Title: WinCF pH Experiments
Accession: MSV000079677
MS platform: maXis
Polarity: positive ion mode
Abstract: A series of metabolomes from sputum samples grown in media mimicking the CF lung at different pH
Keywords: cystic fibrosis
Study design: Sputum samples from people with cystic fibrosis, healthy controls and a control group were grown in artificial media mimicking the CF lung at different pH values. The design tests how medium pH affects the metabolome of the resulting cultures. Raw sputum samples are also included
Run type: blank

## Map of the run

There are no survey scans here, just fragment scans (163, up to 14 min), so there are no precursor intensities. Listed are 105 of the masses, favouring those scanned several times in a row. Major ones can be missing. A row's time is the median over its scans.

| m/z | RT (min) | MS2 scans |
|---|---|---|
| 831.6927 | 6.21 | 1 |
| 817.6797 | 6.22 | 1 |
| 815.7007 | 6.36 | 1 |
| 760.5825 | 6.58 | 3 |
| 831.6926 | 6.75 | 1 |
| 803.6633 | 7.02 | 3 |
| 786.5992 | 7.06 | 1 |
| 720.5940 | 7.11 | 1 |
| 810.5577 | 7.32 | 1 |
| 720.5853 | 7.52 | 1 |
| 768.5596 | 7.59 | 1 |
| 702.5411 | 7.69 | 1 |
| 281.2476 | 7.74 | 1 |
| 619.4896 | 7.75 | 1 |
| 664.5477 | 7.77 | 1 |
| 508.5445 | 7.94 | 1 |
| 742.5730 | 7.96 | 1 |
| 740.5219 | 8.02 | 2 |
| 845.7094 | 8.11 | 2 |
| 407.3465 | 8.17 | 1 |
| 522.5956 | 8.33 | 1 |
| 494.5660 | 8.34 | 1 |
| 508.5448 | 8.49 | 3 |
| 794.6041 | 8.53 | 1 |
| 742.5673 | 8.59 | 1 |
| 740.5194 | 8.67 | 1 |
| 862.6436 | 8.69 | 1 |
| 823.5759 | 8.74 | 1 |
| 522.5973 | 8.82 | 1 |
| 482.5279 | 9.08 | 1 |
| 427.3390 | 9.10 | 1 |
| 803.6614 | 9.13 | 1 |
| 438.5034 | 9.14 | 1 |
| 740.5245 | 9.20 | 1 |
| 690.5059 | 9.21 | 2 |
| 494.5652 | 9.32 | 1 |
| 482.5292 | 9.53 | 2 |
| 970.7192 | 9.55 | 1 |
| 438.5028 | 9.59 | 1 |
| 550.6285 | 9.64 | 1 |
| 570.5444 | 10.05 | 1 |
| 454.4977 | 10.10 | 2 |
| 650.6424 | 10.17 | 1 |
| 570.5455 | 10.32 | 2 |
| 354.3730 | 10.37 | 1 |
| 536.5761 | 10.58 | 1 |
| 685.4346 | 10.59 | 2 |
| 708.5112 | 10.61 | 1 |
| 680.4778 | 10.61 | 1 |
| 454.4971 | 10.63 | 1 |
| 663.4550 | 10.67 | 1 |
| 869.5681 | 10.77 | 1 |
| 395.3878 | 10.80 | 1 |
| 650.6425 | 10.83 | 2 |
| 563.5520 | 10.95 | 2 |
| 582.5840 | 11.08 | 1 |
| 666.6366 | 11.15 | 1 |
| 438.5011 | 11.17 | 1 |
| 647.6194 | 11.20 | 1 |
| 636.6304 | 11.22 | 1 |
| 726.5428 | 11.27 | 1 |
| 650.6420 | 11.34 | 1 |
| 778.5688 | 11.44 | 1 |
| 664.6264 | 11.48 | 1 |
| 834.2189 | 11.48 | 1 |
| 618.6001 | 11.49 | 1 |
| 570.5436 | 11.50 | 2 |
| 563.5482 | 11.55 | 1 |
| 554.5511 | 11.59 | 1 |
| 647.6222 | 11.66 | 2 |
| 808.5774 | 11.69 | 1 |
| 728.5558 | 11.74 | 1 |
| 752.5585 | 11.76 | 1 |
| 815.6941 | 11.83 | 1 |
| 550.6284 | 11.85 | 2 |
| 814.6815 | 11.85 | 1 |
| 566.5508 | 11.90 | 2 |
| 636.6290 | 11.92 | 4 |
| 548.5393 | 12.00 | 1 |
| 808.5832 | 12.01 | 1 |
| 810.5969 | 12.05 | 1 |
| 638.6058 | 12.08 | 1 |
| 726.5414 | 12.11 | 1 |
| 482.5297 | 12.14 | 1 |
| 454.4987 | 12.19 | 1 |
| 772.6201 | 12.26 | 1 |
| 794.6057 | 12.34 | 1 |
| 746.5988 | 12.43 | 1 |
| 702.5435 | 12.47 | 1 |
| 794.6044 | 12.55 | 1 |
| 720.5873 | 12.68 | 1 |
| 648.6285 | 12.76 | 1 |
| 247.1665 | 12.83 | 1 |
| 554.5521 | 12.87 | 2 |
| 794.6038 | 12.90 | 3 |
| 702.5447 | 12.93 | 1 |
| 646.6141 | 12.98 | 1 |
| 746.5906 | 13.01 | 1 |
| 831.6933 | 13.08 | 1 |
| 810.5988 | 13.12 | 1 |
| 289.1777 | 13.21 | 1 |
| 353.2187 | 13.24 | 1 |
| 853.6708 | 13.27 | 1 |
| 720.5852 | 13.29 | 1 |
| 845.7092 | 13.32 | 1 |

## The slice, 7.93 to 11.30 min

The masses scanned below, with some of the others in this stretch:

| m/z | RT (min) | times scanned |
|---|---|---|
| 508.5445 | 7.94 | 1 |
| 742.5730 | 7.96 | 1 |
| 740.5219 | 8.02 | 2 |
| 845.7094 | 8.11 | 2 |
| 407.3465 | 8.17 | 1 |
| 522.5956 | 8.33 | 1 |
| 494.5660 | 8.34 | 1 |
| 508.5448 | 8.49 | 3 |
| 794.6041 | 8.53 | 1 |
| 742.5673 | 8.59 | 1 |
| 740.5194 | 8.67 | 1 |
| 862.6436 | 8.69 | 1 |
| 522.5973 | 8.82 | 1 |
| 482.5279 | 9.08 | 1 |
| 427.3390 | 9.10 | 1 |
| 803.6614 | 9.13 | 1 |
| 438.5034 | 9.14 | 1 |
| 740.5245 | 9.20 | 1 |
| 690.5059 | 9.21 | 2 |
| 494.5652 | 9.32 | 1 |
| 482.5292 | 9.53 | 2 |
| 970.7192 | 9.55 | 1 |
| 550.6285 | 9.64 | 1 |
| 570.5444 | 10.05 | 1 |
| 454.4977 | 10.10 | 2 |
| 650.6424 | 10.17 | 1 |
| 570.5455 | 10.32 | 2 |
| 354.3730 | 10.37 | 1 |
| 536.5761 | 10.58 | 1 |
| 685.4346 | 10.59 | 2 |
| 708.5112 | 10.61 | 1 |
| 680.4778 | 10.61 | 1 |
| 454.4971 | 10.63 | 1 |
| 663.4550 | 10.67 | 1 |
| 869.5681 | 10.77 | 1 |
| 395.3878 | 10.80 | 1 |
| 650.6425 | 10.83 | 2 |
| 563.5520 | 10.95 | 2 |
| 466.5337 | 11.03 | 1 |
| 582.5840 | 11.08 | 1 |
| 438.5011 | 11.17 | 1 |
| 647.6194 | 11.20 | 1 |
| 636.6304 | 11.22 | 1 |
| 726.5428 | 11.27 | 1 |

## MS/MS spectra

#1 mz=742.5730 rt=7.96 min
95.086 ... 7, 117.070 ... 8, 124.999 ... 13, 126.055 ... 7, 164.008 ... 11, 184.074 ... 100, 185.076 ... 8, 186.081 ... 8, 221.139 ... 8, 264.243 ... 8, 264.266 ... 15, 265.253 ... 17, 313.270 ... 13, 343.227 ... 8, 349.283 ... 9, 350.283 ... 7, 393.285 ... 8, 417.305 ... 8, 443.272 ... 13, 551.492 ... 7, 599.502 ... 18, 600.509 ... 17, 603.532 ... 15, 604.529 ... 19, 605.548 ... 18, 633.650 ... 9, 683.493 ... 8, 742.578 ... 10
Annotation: [M+H]+ of PC O-34:3, C42H80NO7P (rule-based lipid annotation).
Fragment ions:
95.086 C7H11+
117.070 C9H9+
124.999 C2H6O4P+
126.055 C6H8NO2+
265.253 C18H33O+
343.227 C22H31O3+
599.502 C39H67O4+
600.509 C35H71NO4P+ (C7H10O3 lost)
603.532 C39H71O4+ (C3H10NO3P lost)
604.529 C38H70NO4+ (C4H11O3P lost)
605.548 C39H73O4+ (C3H8NO3P lost)
742.578 precursor

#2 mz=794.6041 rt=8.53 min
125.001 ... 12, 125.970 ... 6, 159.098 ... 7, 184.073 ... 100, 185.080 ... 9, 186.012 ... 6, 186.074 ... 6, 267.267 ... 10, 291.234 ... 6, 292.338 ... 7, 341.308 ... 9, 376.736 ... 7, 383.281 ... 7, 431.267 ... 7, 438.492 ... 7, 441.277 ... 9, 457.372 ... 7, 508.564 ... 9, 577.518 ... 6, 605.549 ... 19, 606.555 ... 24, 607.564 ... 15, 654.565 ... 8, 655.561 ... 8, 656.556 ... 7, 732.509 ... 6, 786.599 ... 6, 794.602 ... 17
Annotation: ether phosphatidylcholine; PC O-38:5; C46H84NO7P; [M+H]+.
Fragment ions:
185.080 C9H13O4+
267.267 C18H35O+
441.277 C24H42O5P+
577.518 C37H69O4+
605.549 C39H73O4+ (C7H12NO3P lost)
606.555 C35H77NO4P+ (C11H8O3 lost)
607.564 C39H75O4+ (C7H10NO3P lost)
794.602 precursor

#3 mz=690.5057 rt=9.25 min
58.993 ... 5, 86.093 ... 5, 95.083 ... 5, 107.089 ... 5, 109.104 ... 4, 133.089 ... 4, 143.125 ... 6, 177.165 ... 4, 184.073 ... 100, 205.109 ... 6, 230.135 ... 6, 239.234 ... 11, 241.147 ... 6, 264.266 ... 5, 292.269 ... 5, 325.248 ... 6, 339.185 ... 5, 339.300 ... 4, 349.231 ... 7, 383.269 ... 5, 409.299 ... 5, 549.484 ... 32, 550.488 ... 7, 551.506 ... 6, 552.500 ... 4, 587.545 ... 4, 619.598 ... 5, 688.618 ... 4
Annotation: Composition C37H73NO8P+; not identified further. (p = 0.97).
Fragment ions:
177.165 C13H21+
325.248 C16H38O4P+
383.269 C22H40O3P+
549.484 C35H65O4+ (C2H8NO4P lost)
551.506 C35H67O4+ (C2H6NO4P lost)
552.500 C34H66NO4+ (C3H7O4P lost)

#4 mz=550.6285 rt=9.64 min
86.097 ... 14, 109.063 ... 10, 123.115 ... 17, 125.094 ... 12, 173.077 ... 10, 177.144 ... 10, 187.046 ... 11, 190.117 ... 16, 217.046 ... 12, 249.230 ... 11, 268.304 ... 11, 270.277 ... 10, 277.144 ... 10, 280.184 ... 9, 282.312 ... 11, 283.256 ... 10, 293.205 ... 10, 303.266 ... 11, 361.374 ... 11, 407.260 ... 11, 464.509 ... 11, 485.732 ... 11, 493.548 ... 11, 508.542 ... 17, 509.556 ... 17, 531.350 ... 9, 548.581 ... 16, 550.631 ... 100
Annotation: Ion formula probably C38H80N+. Much of the strong signal is not assigned to this ion.

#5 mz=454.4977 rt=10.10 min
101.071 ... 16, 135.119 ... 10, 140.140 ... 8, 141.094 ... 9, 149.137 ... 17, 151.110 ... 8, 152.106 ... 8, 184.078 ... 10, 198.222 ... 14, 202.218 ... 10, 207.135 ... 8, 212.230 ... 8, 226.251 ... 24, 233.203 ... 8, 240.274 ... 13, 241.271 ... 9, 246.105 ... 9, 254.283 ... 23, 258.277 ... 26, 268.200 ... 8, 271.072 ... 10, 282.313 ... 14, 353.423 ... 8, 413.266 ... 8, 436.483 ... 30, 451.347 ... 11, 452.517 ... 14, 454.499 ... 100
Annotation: Ion formula probably C30H64NO+.

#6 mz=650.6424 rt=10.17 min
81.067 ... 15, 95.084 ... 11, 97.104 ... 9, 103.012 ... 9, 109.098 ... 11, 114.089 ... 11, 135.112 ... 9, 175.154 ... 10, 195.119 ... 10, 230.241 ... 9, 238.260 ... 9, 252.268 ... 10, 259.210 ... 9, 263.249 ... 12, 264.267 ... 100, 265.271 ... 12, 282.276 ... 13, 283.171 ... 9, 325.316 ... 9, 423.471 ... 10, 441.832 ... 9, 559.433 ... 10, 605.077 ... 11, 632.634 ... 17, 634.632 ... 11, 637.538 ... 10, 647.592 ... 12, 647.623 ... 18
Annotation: Likely the lipid Cer 42:1;O2 (C42H83NO3, [M+H]+).

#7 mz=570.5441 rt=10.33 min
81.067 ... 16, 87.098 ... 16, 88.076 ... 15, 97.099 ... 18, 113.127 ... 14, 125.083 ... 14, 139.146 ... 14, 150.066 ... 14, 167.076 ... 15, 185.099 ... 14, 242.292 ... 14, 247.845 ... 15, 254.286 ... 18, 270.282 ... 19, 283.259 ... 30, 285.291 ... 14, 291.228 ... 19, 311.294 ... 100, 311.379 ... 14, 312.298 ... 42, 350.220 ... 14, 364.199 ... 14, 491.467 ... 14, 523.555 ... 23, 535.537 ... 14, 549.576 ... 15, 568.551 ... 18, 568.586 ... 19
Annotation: Ion formula probably C35H72NO4+. Much of the strong signal is not assigned to this ion.

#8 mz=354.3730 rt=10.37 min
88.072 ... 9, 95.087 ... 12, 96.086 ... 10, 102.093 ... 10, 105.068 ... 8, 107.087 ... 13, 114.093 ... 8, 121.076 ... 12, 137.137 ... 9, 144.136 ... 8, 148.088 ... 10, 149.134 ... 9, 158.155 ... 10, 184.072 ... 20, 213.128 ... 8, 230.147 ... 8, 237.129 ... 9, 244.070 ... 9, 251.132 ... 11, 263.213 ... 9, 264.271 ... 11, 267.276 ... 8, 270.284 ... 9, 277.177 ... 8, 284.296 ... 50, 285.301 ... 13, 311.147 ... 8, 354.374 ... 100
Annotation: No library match. Formula: undetermined. By mass alone: 158.155 C9H20NO+.

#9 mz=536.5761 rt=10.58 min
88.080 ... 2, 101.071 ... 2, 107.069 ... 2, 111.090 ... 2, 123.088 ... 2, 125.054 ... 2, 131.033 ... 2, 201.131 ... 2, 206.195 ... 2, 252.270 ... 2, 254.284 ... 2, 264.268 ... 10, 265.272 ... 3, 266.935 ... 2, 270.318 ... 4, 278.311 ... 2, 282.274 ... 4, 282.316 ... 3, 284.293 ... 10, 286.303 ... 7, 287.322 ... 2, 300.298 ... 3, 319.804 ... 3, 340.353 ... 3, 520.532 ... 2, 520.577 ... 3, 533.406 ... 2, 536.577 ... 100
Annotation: Ion formula probably C36H74NO+.

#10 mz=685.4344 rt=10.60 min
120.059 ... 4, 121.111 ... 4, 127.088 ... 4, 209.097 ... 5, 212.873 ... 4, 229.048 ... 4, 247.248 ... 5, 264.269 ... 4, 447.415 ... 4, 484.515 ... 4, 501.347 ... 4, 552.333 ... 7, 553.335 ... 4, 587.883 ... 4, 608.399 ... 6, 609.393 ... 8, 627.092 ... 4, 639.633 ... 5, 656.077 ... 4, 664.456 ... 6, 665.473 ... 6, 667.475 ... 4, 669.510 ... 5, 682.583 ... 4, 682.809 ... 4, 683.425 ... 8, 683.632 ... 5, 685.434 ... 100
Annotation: Composition C42H63NaO4P+; not identified further. This ion alone may not settle the call.

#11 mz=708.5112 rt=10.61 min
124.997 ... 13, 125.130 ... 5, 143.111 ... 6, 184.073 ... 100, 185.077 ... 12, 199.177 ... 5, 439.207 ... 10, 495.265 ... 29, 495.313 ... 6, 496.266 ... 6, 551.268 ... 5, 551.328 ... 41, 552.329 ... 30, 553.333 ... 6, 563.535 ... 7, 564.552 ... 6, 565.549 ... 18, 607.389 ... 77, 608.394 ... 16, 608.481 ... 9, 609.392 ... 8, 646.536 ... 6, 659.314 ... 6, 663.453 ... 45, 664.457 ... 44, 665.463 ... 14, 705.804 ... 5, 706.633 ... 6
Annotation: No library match. Formula: undetermined. Precursor loses C2H7N to 663.453.

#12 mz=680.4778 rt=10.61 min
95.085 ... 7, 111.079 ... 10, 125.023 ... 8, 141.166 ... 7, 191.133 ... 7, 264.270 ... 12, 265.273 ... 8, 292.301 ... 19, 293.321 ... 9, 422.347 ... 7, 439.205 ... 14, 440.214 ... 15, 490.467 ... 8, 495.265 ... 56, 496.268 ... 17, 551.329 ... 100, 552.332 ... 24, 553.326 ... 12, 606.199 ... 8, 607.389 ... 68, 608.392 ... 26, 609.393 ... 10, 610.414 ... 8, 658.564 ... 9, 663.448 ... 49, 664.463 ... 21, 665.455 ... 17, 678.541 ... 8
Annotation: Likely Tris(2,4-di-tert-butylphenyl)phosphate, CC(C)(C)c1ccc(OP(=O)(Oc2ccc(C(C)(C)C)cc2C(C)(C)C)Oc2ccc(C(C)(C)C)cc2C(C)(C)C)c(C(C)(C)C)c1 (C42H63O4P, [M+NH4]+). This scan alone may not settle the call. (p = 0.74).
Candidates for C42H63O4P [M+NH4]+, with the chance of each:
Tris(2,4-di-tert-butylphenyl)phosphate, CC(C)(C)c1ccc(OP(=O)(Oc2ccc(C(C)(C)C)cc2C(C)(C)C)Oc2ccc(C(C)(C)C)cc2C(C)(C)C)c(C(C)(C)C)c1 74%
something else 26%
Fragment ions:
95.085 C7H11+
111.079 C7H11O+
264.270 C18H34N+
292.301 C20H38N+
293.321 C21H41+
439.205 C26H32O4P+
495.265 C30H40O4P+ (C12H27N lost)
551.329 C34H48O4P+ (C8H19N lost)
607.389 C38H56O4P+ (C4H11N lost)
664.463 C42H65O4P+•
665.455 C41H64NO4P+•

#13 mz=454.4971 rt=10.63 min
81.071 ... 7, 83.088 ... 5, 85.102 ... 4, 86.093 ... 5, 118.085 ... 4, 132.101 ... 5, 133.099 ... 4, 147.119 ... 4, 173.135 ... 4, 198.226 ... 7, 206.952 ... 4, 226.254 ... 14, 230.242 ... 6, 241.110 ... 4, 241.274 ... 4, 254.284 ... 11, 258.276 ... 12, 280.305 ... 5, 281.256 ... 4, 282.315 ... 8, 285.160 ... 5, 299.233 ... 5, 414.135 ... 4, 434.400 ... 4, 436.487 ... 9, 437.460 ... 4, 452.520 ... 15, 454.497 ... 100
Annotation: Composition C30H64NO+; not identified further. This scan alone may not settle the call.

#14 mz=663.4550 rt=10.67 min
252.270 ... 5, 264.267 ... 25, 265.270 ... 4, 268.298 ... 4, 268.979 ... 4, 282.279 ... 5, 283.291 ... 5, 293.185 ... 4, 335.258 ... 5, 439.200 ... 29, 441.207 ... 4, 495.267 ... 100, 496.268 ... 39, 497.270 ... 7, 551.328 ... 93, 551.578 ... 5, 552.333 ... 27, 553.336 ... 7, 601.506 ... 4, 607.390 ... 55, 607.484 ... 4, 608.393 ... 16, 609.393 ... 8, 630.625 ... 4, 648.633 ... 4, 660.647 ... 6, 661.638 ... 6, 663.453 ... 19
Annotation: Comes out with scan 12, and together they fit one molecule, C42H63O4P, as [M+NH4]+ there and [M+H]+ here. Likely Tris(2,4-di-tert-butylphenyl)phosphate, CC(C)(C)c1ccc(OP(=O)(Oc2ccc(C(C)(C)C)cc2C(C)(C)C)Oc2ccc(C(C)(C)C)cc2C(C)(C)C)c(C(C)(C)C)c1 (C42H63O4P, [M+H]+). (p = 0.81). Likely class: Organic phosphoric acids and derivatives.
Candidates for C42H63O4P [M+H]+, with the chance of each:
Tris(2,4-di-tert-butylphenyl)phosphate, CC(C)(C)c1ccc(OP(=O)(Oc2ccc(C(C)(C)C)cc2C(C)(C)C)Oc2ccc(C(C)(C)C)cc2C(C)(C)C)c(C(C)(C)C)c1 81%
something else 19%
Fragment ions:
439.200 C26H32O4P+
495.267 C30H40O4P+ (C12H24 lost)
551.328 C34H48O4P+ (C8H16 lost)
607.390 C38H56O4P+ (C4H8 lost)
663.453 precursor

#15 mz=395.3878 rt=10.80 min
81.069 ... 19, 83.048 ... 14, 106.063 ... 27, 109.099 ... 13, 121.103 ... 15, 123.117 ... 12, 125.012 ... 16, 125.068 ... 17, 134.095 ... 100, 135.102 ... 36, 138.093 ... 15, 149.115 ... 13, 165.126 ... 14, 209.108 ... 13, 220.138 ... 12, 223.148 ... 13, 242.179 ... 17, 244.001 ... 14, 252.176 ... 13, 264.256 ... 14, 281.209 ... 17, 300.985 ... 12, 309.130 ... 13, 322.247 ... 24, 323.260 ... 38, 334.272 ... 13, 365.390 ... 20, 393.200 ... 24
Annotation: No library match. Formula: undetermined. By mass alone: 135.102 C6H15O3+, 123.117 C9H15+.

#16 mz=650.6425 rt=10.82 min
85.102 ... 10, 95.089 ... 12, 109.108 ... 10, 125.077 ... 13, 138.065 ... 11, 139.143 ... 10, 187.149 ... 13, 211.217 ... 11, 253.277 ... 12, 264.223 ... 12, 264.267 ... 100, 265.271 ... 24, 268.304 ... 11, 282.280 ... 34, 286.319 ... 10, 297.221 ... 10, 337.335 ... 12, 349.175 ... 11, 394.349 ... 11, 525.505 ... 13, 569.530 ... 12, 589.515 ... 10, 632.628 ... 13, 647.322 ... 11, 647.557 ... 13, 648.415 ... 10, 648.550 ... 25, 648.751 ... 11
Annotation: Lipid: Cer 18:1;O2/24:0 (C42H83NO3, [M+H]+). Double-bond positions are not determined.
Fragment ions:
85.102 C6H13+
264.267 C18H34N+
282.280 C18H36NO+

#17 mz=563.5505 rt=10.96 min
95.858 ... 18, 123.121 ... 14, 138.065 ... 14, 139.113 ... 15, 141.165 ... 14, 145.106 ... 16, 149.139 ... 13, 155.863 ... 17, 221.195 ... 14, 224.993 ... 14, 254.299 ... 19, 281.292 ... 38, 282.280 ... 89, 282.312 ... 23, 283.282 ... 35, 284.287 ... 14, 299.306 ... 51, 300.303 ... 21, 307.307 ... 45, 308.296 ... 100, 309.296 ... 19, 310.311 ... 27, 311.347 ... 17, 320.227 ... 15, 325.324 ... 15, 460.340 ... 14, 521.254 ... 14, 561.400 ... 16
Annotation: Ion formula probably C36H71N2O2+. Much of the strong signal is not assigned to this ion.

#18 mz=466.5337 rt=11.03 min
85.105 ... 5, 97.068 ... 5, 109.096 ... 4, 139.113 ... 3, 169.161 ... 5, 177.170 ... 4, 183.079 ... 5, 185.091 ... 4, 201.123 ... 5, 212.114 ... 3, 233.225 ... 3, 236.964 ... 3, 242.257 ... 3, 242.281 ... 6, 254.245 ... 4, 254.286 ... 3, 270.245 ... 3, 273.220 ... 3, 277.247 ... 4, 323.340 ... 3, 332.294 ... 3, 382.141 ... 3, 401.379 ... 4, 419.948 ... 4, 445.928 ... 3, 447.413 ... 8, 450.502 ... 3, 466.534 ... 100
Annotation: Ion formula probably C32H68N+. This scan alone may not settle the call.

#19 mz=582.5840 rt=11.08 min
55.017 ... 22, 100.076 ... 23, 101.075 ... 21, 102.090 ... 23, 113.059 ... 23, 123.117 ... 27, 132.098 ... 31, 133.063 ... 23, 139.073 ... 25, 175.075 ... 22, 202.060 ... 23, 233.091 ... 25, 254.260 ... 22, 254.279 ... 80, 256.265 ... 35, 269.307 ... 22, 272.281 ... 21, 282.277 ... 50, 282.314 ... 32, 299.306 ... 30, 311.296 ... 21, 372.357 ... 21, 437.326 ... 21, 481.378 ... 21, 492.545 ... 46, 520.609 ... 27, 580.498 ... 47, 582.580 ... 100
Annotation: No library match. Formula: undetermined. By mass alone: 123.117 C9H15+.

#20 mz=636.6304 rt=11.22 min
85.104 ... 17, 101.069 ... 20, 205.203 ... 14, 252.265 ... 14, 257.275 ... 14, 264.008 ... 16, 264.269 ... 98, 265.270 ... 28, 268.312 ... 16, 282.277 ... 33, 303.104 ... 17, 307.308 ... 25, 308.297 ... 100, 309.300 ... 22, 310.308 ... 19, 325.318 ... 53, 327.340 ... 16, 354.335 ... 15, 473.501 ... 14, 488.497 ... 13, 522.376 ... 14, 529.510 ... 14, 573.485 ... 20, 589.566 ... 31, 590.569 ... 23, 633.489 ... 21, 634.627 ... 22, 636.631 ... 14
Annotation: Level 3: Cer 18:1;O2/23:0 | C41H81NO3 | [M+H]+.
Fragment ions:
264.269 C18H34N+
310.308 C20H40NO+
354.335 C22H44NO2+
636.631 precursor

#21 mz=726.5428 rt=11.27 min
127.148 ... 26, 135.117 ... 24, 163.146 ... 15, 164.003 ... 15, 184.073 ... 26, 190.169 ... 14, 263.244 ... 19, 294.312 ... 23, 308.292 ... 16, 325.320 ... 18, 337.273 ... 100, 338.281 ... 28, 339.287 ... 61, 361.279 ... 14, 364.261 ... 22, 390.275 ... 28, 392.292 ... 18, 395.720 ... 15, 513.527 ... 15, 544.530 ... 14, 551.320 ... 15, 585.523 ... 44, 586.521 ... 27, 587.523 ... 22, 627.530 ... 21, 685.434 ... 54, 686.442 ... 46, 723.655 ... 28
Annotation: Composition C41H77NO7P+; not identified further. (p = 0.97). Likely class: Glycerophospholipids.
Fragment ions:
127.148 C9H19+
135.117 C10H15+
308.292 C20H38NO+
337.273 C21H37O3+
338.281 C17H41NO3P+
339.287 C21H39O3+
364.261 C18H39NO4P+
390.275 C20H41NO4P+
513.527 C36H67N+•
544.530 C33H70NO4+ (C8H7O3P lost)
585.523 C39H69O3+ (C2H8NO4P lost)
586.521 C38H68NO3+ (C3H9O4P lost)
627.530 C41H71O4+

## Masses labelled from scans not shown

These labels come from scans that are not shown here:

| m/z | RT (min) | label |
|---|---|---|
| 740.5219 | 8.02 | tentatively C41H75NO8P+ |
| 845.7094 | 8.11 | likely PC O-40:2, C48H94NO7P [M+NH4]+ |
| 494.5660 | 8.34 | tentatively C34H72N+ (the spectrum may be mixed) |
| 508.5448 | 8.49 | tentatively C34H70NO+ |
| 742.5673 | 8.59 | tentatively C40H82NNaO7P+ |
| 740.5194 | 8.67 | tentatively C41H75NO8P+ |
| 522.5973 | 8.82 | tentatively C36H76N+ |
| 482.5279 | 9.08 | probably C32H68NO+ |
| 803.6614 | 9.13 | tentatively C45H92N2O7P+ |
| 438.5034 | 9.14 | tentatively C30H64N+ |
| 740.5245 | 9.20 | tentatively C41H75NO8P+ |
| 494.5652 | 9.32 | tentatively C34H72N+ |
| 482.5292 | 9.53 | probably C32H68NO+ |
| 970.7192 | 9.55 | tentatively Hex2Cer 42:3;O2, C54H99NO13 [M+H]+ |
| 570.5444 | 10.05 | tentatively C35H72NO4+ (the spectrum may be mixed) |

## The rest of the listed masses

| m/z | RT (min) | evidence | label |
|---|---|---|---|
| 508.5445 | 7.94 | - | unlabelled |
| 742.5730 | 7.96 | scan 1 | PC O-34:3, C42H80NO7P [M+H]+ |
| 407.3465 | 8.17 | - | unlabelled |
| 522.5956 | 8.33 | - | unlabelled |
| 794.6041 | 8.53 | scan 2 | PC O-38:5, C46H84NO7P [M+H]+ |
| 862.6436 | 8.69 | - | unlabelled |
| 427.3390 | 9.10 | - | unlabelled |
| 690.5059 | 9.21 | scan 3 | C37H73NO8P+ |
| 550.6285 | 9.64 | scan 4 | tentatively C38H80N+ (the spectrum may be mixed) |
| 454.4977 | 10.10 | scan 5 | tentatively C30H64NO+ |
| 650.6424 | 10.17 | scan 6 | likely Cer 42:1;O2, C42H83NO3 [M+H]+ |
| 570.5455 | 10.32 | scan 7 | tentatively C35H72NO4+ (the spectrum may be mixed) |
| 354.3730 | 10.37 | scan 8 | unlabelled |
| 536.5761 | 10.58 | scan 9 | tentatively C36H74NO+ |
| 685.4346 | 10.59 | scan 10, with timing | probably [M+Na]+ of the molecule that gives 663.4550 (likely Tris(2,4-di-tert-butylphenyl)phosphate), usually a lab contaminant |
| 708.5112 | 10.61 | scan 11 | unlabelled |
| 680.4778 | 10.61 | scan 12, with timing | probably [M+NH4]+ of the molecule that gives 663.4550 (likely Tris(2,4-di-tert-butylphenyl)phosphate), usually a lab contaminant |
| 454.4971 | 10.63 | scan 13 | probably C30H64NO+ |
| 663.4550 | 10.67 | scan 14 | likely Tris(2,4-di-tert-butylphenyl)phosphate, C42H63O4P [M+H]+, usually a lab contaminant |
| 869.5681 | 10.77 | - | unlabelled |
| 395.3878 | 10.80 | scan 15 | unlabelled |
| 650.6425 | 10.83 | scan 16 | Cer 18:1;O2/24:0, C42H83NO3 [M+H]+ |
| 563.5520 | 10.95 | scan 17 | tentatively C36H71N2O2+ (the spectrum may be mixed) |
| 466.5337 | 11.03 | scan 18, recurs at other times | tentatively C32H68N+ (perhaps background, or a peak's tail) |
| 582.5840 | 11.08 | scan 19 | unlabelled |
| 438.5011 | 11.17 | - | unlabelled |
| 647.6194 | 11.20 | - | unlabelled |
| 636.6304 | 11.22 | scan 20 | Cer 18:1;O2/23:0, C41H81NO3 [M+H]+ |
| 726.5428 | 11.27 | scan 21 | C41H77NO7P+ |

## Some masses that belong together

- At 10.67 min, 3 masses probably come from one molecule, likely Tris(2,4-di-tert-butylphenyl)phosphate (C42H63O4P), usually a lab contaminant: 663.4550 [M+H]+, 685.4346 [M+Na]+ and 680.4778 [M+NH4]+.